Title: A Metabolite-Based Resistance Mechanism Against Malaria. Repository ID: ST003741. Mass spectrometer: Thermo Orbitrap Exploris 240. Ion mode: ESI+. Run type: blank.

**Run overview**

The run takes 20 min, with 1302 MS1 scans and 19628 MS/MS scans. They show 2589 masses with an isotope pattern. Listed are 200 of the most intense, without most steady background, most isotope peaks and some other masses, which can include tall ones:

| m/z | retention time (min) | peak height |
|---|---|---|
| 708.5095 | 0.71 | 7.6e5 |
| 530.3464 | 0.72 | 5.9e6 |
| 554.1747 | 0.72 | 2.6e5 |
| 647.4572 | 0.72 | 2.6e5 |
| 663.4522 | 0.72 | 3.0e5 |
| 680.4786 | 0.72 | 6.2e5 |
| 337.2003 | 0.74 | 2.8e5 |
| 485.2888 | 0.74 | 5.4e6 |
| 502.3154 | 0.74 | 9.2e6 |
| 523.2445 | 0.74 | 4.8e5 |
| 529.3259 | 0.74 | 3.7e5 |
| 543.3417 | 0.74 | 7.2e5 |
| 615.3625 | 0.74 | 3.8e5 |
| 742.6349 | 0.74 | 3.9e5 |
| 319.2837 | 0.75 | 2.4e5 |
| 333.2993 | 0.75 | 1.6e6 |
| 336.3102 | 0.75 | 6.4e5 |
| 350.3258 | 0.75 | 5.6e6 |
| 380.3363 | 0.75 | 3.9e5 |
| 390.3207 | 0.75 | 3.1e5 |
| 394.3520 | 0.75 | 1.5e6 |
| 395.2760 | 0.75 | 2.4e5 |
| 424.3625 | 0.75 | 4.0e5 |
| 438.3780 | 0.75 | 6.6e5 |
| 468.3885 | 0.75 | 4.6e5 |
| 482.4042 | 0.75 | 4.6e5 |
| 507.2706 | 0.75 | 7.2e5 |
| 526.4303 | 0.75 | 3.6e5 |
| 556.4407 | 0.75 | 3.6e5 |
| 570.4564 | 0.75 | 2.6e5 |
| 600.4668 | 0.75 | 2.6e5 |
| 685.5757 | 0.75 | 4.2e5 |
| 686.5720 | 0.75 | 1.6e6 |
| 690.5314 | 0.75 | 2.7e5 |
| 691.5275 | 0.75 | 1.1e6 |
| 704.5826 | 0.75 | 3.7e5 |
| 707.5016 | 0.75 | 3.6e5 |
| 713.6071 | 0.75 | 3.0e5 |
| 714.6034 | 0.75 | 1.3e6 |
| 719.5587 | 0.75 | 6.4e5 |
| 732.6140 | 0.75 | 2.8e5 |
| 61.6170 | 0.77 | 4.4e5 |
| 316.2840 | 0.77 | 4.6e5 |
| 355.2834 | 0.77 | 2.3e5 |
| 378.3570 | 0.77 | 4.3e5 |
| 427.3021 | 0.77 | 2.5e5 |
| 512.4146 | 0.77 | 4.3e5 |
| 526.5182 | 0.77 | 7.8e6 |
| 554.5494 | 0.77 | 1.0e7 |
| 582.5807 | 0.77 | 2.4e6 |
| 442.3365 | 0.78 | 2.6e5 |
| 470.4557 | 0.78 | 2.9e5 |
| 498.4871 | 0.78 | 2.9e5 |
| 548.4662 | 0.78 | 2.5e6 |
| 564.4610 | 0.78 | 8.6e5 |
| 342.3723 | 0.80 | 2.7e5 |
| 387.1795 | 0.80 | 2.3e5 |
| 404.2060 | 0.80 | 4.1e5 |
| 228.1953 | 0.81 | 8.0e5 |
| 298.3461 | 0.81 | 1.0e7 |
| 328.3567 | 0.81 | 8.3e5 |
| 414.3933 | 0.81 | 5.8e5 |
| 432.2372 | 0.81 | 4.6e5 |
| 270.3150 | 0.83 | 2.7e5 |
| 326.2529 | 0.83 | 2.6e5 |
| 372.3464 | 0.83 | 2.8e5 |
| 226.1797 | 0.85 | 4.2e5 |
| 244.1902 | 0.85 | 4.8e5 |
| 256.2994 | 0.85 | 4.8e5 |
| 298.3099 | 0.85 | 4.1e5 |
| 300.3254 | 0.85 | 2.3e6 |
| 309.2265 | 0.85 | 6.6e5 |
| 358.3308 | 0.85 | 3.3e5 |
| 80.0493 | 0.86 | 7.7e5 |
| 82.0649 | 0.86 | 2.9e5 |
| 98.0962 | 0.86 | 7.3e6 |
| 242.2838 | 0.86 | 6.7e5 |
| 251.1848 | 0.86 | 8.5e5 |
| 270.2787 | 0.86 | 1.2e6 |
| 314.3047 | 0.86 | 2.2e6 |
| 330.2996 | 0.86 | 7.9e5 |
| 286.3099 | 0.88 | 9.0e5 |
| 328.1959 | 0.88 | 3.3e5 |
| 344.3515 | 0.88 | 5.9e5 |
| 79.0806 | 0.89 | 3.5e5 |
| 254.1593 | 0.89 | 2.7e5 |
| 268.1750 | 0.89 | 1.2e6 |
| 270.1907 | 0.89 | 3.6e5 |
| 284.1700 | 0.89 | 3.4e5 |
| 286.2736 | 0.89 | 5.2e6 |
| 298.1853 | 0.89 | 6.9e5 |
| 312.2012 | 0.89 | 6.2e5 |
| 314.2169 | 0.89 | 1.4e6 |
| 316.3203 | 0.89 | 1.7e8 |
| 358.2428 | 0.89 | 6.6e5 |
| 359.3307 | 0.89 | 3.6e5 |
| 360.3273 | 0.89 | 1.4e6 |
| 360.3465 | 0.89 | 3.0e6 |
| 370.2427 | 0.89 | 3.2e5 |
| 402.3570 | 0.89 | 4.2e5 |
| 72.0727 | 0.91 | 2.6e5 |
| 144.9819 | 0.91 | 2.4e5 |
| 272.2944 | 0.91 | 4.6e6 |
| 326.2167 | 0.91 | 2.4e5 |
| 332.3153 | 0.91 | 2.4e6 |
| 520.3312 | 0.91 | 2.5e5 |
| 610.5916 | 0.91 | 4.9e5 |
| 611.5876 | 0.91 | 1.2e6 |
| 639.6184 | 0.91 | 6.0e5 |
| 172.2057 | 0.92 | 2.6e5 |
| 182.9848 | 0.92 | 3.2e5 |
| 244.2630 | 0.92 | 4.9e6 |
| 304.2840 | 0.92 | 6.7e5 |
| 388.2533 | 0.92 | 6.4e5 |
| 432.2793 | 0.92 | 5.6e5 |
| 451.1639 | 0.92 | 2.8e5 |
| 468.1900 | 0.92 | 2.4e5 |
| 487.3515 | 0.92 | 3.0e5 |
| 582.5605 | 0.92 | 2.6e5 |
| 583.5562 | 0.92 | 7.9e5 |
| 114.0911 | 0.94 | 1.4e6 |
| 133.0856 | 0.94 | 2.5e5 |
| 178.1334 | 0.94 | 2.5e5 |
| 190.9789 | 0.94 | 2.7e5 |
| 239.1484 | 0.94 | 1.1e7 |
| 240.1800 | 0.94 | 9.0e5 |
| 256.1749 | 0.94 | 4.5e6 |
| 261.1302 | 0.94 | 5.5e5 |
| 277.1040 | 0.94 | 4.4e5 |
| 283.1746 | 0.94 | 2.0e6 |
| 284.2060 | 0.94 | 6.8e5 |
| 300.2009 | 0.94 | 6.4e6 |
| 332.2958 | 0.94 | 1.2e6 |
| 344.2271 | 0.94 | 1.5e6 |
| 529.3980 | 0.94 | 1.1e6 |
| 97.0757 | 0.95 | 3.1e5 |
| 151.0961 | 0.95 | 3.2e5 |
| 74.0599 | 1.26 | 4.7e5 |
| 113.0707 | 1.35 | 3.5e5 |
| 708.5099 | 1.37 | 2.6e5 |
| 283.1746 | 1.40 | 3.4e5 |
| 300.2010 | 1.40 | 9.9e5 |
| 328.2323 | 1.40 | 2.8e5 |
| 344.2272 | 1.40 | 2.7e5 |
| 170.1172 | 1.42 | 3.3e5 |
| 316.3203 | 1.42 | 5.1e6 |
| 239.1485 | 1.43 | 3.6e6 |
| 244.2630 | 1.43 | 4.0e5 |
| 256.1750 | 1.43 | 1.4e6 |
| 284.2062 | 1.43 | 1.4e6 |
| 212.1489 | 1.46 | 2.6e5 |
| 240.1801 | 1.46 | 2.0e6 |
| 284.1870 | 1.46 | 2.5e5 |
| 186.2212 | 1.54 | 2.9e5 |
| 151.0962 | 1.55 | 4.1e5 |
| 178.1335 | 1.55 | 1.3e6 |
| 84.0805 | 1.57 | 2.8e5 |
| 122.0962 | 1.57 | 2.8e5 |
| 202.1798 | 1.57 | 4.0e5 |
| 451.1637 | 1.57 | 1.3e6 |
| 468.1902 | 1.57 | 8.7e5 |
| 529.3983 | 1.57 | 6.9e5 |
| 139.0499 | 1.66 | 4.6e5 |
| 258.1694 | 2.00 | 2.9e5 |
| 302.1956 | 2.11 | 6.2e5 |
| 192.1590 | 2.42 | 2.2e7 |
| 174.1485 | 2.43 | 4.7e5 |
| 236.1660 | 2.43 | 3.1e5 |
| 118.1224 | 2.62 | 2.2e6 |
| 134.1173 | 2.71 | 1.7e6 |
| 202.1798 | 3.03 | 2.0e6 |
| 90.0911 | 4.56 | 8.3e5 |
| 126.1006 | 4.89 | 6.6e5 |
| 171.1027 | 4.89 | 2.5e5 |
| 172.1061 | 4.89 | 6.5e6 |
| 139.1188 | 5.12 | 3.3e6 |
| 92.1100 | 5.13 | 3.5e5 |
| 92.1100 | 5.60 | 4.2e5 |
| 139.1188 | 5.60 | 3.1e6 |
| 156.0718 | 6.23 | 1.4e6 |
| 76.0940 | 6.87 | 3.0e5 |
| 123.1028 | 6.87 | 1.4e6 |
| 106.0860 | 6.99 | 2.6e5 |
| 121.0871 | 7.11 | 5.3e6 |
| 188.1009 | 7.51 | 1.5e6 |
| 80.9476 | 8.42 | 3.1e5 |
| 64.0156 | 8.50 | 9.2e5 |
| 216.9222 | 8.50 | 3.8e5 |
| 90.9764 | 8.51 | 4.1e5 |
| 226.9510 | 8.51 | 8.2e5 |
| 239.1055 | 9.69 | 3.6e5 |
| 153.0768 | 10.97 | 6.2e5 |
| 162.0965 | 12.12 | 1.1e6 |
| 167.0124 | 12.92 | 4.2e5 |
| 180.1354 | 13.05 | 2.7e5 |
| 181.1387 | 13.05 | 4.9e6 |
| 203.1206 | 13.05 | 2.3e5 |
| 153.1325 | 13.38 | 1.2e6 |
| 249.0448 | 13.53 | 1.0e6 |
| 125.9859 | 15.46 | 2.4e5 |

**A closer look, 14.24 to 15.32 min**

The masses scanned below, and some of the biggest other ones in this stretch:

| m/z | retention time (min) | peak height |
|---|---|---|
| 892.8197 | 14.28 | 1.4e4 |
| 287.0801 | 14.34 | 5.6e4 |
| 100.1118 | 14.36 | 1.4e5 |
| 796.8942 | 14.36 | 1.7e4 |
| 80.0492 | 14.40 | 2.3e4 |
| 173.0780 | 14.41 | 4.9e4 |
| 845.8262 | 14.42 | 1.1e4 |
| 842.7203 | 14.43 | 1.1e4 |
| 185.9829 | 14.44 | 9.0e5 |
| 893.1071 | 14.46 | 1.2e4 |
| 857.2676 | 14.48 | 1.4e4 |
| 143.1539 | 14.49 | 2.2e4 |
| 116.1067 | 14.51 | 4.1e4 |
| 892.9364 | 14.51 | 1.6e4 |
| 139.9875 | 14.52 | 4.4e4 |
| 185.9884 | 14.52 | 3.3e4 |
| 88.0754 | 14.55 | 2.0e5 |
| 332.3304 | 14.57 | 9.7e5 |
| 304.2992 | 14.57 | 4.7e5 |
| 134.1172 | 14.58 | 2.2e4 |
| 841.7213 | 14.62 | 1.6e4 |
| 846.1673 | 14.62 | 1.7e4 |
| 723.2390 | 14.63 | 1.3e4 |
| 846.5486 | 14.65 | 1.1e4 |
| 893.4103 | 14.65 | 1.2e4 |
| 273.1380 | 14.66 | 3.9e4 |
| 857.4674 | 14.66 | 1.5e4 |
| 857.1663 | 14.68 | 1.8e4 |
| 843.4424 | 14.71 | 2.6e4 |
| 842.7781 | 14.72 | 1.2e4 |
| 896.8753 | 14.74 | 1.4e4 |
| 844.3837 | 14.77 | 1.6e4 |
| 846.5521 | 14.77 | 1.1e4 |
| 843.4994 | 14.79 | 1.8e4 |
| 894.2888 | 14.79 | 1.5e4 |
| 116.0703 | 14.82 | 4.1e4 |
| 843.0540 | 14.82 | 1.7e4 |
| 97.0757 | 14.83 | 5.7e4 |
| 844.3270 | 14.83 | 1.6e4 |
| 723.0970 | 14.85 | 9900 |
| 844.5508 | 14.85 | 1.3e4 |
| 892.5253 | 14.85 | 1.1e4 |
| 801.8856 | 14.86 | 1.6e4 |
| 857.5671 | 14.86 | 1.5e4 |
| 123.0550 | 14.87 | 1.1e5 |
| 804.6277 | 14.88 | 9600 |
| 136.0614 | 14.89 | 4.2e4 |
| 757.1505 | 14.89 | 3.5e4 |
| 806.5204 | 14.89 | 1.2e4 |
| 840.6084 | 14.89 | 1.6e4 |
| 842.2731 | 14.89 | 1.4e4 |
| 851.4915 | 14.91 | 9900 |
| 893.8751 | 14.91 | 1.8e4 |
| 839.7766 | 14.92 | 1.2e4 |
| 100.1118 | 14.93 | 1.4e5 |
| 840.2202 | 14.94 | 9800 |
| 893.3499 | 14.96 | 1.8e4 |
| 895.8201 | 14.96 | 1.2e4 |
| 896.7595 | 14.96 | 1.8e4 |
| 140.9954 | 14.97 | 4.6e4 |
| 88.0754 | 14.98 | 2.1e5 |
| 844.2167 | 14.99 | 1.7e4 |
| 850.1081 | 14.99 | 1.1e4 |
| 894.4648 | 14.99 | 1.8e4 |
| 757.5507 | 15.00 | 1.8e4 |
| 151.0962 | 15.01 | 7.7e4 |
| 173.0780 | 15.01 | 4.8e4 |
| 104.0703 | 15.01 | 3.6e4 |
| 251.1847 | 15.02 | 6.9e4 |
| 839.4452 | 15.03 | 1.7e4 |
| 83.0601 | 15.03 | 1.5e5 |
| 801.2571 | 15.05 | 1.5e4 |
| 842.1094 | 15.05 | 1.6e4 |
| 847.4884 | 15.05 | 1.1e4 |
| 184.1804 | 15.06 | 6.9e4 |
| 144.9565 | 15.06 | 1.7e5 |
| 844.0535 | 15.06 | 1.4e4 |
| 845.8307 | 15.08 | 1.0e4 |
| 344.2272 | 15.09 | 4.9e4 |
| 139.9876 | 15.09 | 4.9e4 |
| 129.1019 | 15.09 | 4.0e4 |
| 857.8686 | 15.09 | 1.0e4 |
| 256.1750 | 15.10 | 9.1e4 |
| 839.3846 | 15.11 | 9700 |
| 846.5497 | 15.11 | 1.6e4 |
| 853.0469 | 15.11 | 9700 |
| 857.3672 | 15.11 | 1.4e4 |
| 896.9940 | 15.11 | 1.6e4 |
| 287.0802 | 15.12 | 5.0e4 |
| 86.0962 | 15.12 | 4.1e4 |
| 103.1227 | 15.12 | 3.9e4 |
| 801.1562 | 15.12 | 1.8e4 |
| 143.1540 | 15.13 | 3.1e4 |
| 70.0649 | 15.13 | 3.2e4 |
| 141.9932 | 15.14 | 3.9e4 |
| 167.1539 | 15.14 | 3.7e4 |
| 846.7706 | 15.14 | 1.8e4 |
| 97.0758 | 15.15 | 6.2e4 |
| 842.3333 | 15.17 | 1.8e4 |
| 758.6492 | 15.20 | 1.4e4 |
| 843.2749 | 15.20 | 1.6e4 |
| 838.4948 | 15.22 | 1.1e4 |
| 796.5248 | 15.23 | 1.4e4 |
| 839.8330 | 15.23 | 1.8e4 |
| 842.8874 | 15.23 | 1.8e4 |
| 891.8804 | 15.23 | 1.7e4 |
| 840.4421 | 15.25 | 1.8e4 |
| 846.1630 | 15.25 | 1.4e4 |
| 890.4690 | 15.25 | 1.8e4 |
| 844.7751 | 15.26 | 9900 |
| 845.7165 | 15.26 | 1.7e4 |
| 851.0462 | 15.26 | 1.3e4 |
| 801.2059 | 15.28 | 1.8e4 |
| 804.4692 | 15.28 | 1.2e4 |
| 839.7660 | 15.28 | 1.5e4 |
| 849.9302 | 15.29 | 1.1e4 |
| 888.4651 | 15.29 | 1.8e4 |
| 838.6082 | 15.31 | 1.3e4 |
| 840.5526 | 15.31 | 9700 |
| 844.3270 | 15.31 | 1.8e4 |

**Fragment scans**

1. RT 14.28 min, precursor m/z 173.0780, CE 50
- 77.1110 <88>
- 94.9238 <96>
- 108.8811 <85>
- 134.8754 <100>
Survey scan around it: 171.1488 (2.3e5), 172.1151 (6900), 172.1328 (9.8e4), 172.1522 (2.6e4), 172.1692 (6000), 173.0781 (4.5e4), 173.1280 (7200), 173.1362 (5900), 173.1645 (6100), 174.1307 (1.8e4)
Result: Ion formula C6H14NaO4+; adduct and structure open. Another ion of the same compound would help confirm this. Much of the strong signal is not assigned to this ion.

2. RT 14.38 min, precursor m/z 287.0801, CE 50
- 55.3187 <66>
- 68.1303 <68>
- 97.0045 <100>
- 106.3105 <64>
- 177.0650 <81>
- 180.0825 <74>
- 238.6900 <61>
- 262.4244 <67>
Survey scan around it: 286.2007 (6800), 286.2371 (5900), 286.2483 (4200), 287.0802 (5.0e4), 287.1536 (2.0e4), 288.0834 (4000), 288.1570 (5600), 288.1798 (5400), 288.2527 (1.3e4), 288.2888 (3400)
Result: Best ion formula, uncertain: C9H21O6P2+. This scan alone may not settle the call. Much of the strong signal is not assigned to this ion.

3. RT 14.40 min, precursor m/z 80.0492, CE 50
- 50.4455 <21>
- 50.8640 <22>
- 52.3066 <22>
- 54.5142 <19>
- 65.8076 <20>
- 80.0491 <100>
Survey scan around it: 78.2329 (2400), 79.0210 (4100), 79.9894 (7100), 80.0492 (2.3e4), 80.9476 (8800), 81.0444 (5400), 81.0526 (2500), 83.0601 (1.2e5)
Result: Best ion formula, uncertain: C5H6N+. May be an in-source fragment. Much of the strong signal is not assigned to this ion.

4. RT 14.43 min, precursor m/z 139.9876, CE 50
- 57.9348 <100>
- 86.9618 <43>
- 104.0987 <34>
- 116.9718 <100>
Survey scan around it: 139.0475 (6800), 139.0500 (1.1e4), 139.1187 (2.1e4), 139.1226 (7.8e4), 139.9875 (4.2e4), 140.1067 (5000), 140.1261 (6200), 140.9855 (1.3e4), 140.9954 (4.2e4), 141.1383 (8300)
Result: Likely inorganic or metal-containing ion.

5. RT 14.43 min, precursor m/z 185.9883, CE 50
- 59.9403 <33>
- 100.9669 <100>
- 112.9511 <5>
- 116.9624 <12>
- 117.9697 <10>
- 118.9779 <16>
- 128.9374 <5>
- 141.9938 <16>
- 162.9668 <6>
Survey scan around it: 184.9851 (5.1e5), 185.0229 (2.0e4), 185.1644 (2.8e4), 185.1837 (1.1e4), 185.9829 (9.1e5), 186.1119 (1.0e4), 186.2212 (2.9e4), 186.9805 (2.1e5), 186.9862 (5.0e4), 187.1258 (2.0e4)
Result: Likely inorganic or metal-containing ion. The spectrum may be mixed.

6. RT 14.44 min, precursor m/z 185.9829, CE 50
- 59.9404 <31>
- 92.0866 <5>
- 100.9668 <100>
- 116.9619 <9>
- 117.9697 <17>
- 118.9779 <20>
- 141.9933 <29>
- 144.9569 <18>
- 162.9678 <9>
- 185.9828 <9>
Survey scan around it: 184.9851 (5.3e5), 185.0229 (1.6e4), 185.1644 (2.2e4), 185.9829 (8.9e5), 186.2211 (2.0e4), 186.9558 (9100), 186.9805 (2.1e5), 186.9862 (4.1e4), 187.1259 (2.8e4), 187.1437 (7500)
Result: Likely inorganic or metal-containing ion.

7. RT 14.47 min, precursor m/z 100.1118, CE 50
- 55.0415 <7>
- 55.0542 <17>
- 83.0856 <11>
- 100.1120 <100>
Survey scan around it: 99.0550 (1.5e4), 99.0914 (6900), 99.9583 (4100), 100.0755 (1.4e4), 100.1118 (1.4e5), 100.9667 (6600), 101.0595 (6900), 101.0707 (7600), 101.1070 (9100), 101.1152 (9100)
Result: Ion formula C6H14N+; adduct and structure open.
Fragment ions:
  55.0542 C4H7+
  83.0856 C6H11+
  100.1120 C6H14N+ (precursor)

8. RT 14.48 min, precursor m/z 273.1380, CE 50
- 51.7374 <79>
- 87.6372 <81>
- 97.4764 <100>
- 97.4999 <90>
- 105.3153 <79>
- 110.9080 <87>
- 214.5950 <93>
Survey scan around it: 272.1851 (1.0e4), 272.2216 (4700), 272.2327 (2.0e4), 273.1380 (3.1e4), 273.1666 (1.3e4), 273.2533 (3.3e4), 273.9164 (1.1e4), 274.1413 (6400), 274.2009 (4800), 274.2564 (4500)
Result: Ion formula C19H17N2+; adduct and structure open. This scan alone may not settle the call. Much of the strong signal is not assigned to this ion. The spectrum may be mixed.

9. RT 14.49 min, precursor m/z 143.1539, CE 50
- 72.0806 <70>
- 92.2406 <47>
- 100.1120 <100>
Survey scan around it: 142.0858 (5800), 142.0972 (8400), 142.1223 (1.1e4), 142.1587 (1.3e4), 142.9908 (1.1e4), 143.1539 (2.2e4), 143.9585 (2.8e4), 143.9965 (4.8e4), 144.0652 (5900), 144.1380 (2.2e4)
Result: Ion formula C8H19N2+; adduct and structure open. The spectrum may be mixed.
Fragment ions:
  72.0806 C4H10N+
  100.1120 C6H14N+

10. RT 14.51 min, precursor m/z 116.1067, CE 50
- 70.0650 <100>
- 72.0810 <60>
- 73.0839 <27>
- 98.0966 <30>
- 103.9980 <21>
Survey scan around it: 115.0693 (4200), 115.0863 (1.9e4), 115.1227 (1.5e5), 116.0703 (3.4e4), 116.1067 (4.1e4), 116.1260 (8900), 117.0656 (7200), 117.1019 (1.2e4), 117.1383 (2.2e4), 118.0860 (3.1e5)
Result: Ion formula C6H14NO+; adduct and structure open.
Fragment ions:
  70.0650 C4H8N+
  72.0810 C4H10N+
  98.0966 C6H12N+

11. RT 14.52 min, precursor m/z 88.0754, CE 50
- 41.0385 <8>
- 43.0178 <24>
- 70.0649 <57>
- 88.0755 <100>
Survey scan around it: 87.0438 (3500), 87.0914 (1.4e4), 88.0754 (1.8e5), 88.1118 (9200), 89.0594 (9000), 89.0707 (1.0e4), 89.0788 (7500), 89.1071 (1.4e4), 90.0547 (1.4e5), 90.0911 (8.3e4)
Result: Ion C4H10NO+, likely [M+H]+ of C4H9NO; structure open.
Possible structures for C4H9NO [M+H]+ (probability):
  0.21 2-(1-Aziridinyl)ethanol, OCCN1CC1
  0.05 Dimethylacetamide, CC(=O)N(C)C
  0.05 pyrrolidin-3-ol, OC1CCNC1
  0.03 2-methylazetidin-2-ol, CC1(O)CCN1
  0.66 other
Fragment ions:
  41.0385 C3H5+
  43.0178 C2H3O+
  70.0649 C4H8N+
  88.0755 C4H10NO+ (precursor)

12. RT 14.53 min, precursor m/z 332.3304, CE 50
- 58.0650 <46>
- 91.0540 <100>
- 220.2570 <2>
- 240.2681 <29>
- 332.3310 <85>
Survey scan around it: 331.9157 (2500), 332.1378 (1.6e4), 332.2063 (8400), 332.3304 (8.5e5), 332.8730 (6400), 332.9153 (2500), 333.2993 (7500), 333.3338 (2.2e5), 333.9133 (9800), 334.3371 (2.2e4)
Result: Ion formula C23H42N+; adduct and structure open. Class: Benzene and substituted derivatives.
Fragment ions:
  58.0650 C3H8N+
  91.0540 C7H7+
  240.2681 C16H34N+
  332.3310 C23H42N+ (precursor)

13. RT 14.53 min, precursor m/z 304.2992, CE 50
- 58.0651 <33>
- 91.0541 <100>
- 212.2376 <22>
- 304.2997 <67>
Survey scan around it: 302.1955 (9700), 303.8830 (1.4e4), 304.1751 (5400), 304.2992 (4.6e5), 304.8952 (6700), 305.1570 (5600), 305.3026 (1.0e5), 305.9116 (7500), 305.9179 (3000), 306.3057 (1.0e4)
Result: Benzododecinium, CCCCCCCCCCCC[N+](C)(C)Cc1ccccc1 or a close isomer (C21H38N, [M]+).
Fragment ions:
  58.0651 C3H8N+
  91.0541 C7H7+
  212.2376 C14H30N+
  304.2997 C21H38N+ (precursor)

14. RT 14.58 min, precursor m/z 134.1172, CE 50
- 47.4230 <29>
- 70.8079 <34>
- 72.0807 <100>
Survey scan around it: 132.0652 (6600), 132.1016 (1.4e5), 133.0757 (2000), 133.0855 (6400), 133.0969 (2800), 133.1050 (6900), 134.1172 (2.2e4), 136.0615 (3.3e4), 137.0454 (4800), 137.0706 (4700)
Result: Ion formula C6H16NO2+; adduct and structure open. Another ion of the same compound would help confirm this.
Fragment ions:
  72.0807 C4H10N+

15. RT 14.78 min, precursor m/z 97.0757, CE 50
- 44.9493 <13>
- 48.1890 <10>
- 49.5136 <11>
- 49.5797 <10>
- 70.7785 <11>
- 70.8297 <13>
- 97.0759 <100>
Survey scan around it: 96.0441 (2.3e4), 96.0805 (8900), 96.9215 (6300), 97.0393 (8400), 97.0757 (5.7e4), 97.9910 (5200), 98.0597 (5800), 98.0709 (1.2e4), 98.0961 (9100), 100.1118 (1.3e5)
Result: Ion formula C5H9N2+; adduct and structure open. This scan alone may not settle the call.

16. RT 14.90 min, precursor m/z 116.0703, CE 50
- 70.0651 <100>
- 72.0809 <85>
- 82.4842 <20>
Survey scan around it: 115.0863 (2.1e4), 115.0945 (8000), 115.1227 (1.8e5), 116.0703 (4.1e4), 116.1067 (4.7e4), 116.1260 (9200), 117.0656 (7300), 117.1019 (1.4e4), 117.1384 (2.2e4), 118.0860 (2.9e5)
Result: Ion C5H10NO2+, likely [M+H]+ of C5H9NO2; structure open. The spectrum may be mixed.
Possible structures for C5H9NO2 [M+H]+ (probability):
  0.14 Proline, O=C(O)C1CCCN1
  0.05 3,5-dimethyl-1,3-oxazolidin-2-one, CC1CN(C)C(=O)O1
  0.81 other
Fragment ions:
  70.0651 C4H8N+
  72.0809 C4H10N+

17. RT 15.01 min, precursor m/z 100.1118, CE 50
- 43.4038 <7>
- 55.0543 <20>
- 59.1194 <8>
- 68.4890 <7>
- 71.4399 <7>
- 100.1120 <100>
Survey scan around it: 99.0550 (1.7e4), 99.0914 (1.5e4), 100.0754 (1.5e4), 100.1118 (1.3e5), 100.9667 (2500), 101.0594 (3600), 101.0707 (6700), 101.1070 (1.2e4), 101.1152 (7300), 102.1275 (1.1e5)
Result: Ion formula C6H14N+; adduct and structure open. This scan alone may not settle the call.

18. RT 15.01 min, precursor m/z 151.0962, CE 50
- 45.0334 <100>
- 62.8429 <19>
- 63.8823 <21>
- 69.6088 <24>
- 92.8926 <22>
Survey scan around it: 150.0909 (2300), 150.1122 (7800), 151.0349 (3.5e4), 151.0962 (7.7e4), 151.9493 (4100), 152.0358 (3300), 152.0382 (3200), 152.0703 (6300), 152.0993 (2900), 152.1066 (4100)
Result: [M+H]+ of C6H14O4, probably Triethylene glycol, OCCOCCOCCO. Class: Organooxygen compounds. This scan alone may not settle the call.
Possible structures for C6H14O4 [M+H]+ (probability):
  0.72 Triethylene glycol, OCCOCCOCCO
  0.28 other
Fragment ions:
  45.0334 C2H5O+

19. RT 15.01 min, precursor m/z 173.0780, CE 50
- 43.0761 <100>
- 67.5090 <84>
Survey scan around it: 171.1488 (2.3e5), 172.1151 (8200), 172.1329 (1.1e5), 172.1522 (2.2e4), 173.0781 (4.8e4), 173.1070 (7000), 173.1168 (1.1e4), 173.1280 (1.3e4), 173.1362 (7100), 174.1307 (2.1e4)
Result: Ion formula C6H14NaO4+; adduct and structure open. Another ion of the same compound would help confirm this. Much of the strong signal is not assigned to this ion. The spectrum may be mixed.

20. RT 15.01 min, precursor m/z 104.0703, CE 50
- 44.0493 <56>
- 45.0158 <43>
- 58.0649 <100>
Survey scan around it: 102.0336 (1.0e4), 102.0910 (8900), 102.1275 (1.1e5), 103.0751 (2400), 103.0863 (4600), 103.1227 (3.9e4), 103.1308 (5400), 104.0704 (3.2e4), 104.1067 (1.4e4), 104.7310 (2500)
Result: Ion C4H10NO2+, likely [M+H]+ of C4H9NO2; structure open.
Possible structures for C4H9NO2 [M+H]+ (probability):
  0.26 Dimethylglycine, CN(C)CC(=O)O
  0.05 N-Ethylglycine, CCNCC(=O)O
  0.04 3-amino-1-hydroxybutan-2-one, CC(N)C(=O)CO
  0.04 Methyl L-alaninate, COC(=O)C(C)N
  0.61 other
Fragment ions:
  44.0493 C2H6N+
  58.0649 C3H8N+

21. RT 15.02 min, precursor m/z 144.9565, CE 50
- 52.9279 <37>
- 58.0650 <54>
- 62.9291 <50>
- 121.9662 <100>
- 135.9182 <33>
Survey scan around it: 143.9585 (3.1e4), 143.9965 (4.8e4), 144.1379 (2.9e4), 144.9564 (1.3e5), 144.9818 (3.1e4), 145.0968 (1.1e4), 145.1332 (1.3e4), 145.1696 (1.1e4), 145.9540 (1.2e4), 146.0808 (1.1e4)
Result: Likely inorganic or metal-containing ion.

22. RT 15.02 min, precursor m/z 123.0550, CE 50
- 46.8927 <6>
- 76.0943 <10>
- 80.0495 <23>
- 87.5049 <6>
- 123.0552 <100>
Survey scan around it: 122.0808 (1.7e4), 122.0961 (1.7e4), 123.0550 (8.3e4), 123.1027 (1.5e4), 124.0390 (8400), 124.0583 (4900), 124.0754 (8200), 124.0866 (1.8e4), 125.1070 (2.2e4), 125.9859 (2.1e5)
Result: Tentatively Nicotinamide, NC(=O)c1cccnc1 (C6H6N2O, [M+H]+). This scan alone may not settle the call.
Possible structures for C6H6N2O [M+H]+ (probability):
  0.54 Nicotinamide, NC(=O)c1cccnc1
  0.12 Isonicotinamide, NC(=O)c1ccncc1
  0.34 other
Fragment ions:
  80.0495 C5H6N+
  123.0552 C6H7N2O+ (precursor)

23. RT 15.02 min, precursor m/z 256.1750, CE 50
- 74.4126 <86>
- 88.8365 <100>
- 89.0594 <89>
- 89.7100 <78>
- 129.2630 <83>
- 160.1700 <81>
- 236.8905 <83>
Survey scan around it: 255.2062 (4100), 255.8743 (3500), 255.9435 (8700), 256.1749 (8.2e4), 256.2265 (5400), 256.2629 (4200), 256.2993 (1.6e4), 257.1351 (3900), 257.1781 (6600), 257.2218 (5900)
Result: Ion formula C10H26NO6+; adduct and structure open. Another ion of the same compound would help confirm this. Much of the strong signal is not assigned to this ion.

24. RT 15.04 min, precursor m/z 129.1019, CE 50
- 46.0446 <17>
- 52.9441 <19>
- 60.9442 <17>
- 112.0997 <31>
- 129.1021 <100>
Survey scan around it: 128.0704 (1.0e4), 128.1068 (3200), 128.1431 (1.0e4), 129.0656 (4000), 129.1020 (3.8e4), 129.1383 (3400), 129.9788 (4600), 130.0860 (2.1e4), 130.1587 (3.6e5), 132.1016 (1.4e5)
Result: Best ion formula, uncertain: C6H13N2O+.

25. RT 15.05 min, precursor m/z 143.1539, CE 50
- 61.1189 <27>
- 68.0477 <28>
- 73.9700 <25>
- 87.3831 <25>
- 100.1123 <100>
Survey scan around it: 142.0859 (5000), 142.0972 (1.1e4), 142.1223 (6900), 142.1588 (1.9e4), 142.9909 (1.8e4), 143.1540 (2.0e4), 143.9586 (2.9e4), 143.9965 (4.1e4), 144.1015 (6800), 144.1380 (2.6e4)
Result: Ion C8H19N2+, likely [M+H]+ of C8H18N2; structure open. Much of the strong signal is not assigned to this ion. The spectrum may be mixed.

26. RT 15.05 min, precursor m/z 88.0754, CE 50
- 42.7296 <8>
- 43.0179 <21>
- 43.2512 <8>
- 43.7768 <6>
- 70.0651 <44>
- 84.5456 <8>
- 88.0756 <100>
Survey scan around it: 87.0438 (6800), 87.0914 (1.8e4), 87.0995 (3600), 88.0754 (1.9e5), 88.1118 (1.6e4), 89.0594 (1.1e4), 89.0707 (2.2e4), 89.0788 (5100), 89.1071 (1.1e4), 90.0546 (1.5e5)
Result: Ion C4H10NO+, likely [M+H]+ of C4H9NO; structure open.
Possible structures for C4H9NO [M+H]+ (probability):
  0.24 Dimethylacetamide, CC(=O)N(C)C
  0.07 3-aminobutan-2-one, CC(=O)C(C)N
  0.04 pyrrolidin-3-ol, OC1CCNC1
  0.03 2-(1-Aziridinyl)ethanol, OCCN1CC1
  0.62 other
Fragment ions:
  43.0179 C2H3O+
  70.0651 C4H8N+
  88.0756 C4H10NO+ (precursor)

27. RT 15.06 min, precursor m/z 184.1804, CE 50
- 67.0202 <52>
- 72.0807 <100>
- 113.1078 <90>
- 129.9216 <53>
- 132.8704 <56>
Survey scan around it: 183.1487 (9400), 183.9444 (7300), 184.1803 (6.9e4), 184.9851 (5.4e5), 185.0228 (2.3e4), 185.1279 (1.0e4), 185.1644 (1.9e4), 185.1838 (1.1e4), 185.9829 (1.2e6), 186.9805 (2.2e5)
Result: Best ion formula, uncertain: C10H22N3+.
Fragment ions:
  72.0807 C4H10N+
  113.1078 C6H13N2+

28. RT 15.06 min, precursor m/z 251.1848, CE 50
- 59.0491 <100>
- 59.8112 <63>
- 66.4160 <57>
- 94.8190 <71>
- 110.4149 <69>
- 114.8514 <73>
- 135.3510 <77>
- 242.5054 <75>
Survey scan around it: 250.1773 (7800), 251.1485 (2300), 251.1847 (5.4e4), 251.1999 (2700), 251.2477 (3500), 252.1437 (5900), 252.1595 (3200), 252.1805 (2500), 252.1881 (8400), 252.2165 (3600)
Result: Best ion formula, uncertain: C12H27O5+. This scan alone may not settle the call. Much of the strong signal is not assigned to this ion.

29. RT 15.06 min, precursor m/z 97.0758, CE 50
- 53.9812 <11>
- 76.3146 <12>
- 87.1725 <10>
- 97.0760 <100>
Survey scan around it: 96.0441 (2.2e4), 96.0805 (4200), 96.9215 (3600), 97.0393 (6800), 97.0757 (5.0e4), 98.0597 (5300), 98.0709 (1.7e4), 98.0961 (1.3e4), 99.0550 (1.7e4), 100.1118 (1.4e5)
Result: Ion formula C5H9N2+; adduct and structure open. This scan alone may not settle the call.

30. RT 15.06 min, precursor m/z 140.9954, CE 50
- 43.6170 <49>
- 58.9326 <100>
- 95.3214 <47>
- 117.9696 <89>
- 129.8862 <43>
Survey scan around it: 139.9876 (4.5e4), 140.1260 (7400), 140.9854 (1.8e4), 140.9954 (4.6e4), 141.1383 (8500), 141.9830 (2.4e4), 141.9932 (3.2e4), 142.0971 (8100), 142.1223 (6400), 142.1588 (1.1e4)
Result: Likely inorganic or metal-containing ion. This scan alone may not settle the call.

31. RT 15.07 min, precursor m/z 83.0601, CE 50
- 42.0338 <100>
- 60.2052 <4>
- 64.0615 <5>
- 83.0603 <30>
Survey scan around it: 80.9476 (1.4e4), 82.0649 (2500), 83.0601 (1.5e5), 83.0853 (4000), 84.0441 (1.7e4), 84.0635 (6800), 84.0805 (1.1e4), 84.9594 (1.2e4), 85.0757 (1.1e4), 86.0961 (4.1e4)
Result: Ion formula C4H7N2+; adduct and structure open. This scan alone may not settle the call.
Fragment ions:
  42.0338 C2H4N+
  83.0603 C4H7N2+ (precursor)

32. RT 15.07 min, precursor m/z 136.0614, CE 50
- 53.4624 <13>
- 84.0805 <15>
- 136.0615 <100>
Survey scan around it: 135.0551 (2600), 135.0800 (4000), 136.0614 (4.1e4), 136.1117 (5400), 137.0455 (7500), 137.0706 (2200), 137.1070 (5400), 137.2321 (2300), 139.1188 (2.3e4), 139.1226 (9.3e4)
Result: Ion formula C5H6N5+; adduct and structure open. This scan alone may not settle the call.

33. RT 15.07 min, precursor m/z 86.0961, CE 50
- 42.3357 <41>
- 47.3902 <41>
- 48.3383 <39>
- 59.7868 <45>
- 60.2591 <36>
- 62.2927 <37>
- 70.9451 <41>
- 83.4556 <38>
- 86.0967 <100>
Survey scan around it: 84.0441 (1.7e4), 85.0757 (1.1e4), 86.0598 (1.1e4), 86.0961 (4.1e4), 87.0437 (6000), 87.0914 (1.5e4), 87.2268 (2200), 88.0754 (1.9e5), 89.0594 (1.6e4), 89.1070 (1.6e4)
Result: Best ion formula, uncertain: C5H12N+. This scan alone may not settle the call. Much of the strong signal is not assigned to this ion.

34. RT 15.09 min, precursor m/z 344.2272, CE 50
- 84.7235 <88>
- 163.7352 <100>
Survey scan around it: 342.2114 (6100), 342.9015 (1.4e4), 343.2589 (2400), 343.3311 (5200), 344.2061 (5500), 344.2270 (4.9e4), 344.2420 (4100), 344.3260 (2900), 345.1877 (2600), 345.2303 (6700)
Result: Best ion formula, uncertain: C14H34NO8+. This scan alone may not settle the call. Much of the strong signal is not assigned to this ion.

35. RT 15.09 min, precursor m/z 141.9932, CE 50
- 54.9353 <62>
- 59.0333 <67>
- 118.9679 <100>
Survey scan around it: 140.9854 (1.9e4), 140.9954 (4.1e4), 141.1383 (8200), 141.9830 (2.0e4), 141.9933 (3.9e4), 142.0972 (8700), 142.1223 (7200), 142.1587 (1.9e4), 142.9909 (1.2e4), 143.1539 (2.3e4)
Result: Likely inorganic or metal-containing ion. This scan alone may not settle the call. The spectrum may be mixed.

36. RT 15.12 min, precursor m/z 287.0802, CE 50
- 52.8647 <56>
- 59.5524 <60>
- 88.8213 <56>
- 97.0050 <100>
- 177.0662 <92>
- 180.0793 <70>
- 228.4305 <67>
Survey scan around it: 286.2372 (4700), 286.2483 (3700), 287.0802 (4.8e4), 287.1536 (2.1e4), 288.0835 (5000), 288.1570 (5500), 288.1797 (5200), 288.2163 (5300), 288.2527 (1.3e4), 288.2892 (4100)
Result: Best ion formula, uncertain: C9H21O6P2+. This scan alone may not settle the call. Much of the strong signal is not assigned to this ion.

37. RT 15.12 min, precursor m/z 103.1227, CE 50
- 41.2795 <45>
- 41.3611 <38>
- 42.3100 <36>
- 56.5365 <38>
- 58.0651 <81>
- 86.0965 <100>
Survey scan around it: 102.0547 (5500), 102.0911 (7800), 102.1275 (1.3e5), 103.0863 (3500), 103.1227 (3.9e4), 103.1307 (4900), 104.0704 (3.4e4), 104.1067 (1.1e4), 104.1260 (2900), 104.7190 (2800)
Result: Ion C5H15N2+, likely [M+H]+ of C5H14N2; structure open. Class: Organonitrogen compounds.
Possible structures for C5H14N2 [M+H]+ (probability):
  0.33 Dimethylaminopropylamine, CN(C)CCCN
  0.04 N'-ethylpropane-1,3-diamine, CCNCCCN
  0.63 other
Fragment ions:
  58.0651 C3H8N+
  86.0965 C5H12N+

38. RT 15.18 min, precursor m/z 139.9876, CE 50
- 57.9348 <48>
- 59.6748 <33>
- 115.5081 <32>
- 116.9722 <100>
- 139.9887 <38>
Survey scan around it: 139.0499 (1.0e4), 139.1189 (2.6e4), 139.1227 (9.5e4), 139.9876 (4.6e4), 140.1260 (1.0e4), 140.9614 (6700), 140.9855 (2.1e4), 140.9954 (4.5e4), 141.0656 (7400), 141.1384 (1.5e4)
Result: Likely inorganic or metal-containing ion. This scan alone may not settle the call.

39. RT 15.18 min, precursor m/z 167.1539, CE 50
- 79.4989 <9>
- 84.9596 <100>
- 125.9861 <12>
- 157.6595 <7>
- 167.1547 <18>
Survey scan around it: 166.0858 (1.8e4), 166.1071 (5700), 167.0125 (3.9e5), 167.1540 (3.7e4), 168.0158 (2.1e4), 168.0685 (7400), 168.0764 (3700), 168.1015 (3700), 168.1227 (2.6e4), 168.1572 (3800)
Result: Likely inorganic or metal-containing ion. This scan alone may not settle the call. The spectrum may be mixed.

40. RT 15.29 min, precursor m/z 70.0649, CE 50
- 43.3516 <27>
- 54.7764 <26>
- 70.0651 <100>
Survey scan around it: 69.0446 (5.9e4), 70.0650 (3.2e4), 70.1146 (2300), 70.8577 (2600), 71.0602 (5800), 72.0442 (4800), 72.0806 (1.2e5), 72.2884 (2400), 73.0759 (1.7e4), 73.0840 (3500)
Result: Best ion formula, uncertain: C4H8N+. Another ion of the same compound would help confirm this.

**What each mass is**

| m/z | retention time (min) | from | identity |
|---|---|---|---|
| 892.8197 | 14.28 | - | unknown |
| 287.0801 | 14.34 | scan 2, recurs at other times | tentatively C9H21O6P2+ (the spectrum may be mixed) (perhaps background, or a peak's tail) |
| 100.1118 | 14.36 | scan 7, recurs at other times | C6H14N+ (perhaps background, or a peak's tail) |
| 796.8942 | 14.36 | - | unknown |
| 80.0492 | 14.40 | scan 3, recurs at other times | tentatively C5H6N+ (the spectrum may be mixed) (perhaps background, or a peak's tail) |
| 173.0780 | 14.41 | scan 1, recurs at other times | probably C6H14NaO4+ (the spectrum may be mixed) (perhaps background, or a peak's tail) |
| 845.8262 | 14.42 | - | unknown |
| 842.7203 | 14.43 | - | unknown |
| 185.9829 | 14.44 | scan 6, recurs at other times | probably an inorganic or metal-containing ion (perhaps background, or a peak's tail) |
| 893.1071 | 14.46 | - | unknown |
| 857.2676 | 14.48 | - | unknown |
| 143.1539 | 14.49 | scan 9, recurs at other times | C8H19N2+ (the spectrum may be mixed) (perhaps background, or a peak's tail) |
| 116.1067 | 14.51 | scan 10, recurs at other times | C6H14NO+ (perhaps background, or a peak's tail) |
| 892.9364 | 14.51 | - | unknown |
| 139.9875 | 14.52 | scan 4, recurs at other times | probably an inorganic or metal-containing ion (perhaps background, or a peak's tail) |
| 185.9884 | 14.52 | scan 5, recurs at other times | probably an inorganic or metal-containing ion (perhaps background, or a peak's tail) |
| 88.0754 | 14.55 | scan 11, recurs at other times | probably C4H9NO [M+H]+ (perhaps background, or a peak's tail) |
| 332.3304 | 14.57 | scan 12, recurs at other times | C23H42N+ (perhaps background, or a peak's tail) |
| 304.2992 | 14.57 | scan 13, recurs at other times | Benzododecinium or an isomer, C21H38N [M]+, usually a lab contaminant (perhaps background, or a peak's tail) |
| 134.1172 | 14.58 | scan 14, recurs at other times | probably C6H16NO2+ (perhaps background, or a peak's tail) |
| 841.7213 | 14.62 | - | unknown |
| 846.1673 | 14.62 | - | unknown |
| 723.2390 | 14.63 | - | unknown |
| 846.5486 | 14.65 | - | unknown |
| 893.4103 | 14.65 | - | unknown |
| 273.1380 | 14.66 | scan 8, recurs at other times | probably C19H17N2+ (the spectrum may be mixed) (perhaps background, or a peak's tail) |
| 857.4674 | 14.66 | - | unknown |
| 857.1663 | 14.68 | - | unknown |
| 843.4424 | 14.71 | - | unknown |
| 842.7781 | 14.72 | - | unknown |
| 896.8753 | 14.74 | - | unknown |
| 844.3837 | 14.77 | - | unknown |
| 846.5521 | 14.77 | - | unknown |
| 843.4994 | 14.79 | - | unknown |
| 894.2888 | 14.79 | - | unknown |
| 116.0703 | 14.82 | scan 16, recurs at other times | probably C5H9NO2 [M+H]+ (the spectrum may be mixed) (perhaps background, or a peak's tail) |
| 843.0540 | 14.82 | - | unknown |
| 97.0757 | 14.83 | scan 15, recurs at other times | probably C5H9N2+ (perhaps background, or a peak's tail) |
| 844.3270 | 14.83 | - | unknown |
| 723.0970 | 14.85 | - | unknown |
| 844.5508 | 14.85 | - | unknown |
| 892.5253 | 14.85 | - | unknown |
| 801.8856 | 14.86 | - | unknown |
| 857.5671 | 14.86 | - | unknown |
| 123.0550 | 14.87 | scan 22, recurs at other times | tentatively Nicotinamide, C6H6N2O [M+H]+ (perhaps background, or a peak's tail) |
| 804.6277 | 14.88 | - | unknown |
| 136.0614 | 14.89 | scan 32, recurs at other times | probably C5H6N5+ (perhaps background, or a peak's tail) |
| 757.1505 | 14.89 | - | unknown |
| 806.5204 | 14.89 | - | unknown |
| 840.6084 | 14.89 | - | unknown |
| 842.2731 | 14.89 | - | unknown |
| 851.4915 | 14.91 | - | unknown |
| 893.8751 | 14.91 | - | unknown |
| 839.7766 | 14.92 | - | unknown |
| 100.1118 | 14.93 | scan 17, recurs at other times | probably C6H14N+ (perhaps background, or a peak's tail) |
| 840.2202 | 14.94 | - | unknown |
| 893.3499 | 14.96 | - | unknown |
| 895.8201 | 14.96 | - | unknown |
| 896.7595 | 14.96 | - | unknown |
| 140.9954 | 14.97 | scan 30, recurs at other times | probably an inorganic or metal-containing ion (perhaps background, or a peak's tail) |
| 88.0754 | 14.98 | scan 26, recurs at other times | probably C4H9NO [M+H]+ (perhaps background, or a peak's tail) |
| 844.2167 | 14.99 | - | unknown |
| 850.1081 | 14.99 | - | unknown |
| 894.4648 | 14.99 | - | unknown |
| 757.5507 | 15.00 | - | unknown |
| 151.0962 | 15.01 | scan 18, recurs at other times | likely Triethylene glycol, C6H14O4 [M+H]+, usually a lab contaminant (perhaps background, or a peak's tail) |
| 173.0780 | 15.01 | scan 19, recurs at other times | probably C6H14NaO4+ (the spectrum may be mixed) (perhaps background, or a peak's tail) |
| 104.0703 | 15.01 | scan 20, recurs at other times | probably C4H9NO2 [M+H]+ (perhaps background, or a peak's tail) |
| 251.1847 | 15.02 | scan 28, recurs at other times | tentatively C12H27O5+ (the spectrum may be mixed) (perhaps background, or a peak's tail) |
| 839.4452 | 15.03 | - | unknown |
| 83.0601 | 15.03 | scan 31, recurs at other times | probably C4H7N2+ (perhaps background, or a peak's tail) |
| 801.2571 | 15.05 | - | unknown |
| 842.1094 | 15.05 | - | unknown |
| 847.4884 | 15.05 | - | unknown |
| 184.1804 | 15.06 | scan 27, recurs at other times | tentatively C10H22N3+ (perhaps background, or a peak's tail) |
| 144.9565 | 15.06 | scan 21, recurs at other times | probably an inorganic or metal-containing ion (perhaps background, or a peak's tail) |
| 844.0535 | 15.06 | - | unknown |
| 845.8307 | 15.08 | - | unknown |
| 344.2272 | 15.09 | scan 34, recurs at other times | tentatively C14H34NO8+ (the spectrum may be mixed) (perhaps background, or a peak's tail) |
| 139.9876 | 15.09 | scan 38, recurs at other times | probably an inorganic or metal-containing ion (perhaps background, or a peak's tail) |
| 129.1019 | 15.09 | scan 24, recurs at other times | tentatively C6H13N2O+ (perhaps background, or a peak's tail) |
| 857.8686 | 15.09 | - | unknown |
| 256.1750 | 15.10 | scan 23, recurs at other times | probably C10H26NO6+ (the spectrum may be mixed) (perhaps background, or a peak's tail) |
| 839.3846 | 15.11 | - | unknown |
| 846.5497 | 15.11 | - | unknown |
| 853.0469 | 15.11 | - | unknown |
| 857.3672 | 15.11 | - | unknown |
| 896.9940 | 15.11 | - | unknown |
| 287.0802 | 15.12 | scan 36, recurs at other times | tentatively C9H21O6P2+ (the spectrum may be mixed) (perhaps background, or a peak's tail) |
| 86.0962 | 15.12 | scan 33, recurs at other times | tentatively C5H12N+ (the spectrum may be mixed) (perhaps background, or a peak's tail) |
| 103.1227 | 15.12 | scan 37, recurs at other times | probably C5H14N2 [M+H]+ (perhaps background, or a peak's tail) |
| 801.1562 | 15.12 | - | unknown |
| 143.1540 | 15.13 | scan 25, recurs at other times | probably C8H18N2 [M+H]+ (the spectrum may be mixed) (perhaps background, or a peak's tail) |
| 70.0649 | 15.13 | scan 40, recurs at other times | tentatively C4H8N+ (perhaps background, or a peak's tail) |
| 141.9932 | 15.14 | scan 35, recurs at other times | probably an inorganic or metal-containing ion (perhaps background, or a peak's tail) |
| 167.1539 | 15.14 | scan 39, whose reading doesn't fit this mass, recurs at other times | unknown (perhaps background, or a peak's tail) |
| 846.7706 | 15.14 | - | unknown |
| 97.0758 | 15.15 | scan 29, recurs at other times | probably C5H9N2+ (perhaps background, or a peak's tail) |
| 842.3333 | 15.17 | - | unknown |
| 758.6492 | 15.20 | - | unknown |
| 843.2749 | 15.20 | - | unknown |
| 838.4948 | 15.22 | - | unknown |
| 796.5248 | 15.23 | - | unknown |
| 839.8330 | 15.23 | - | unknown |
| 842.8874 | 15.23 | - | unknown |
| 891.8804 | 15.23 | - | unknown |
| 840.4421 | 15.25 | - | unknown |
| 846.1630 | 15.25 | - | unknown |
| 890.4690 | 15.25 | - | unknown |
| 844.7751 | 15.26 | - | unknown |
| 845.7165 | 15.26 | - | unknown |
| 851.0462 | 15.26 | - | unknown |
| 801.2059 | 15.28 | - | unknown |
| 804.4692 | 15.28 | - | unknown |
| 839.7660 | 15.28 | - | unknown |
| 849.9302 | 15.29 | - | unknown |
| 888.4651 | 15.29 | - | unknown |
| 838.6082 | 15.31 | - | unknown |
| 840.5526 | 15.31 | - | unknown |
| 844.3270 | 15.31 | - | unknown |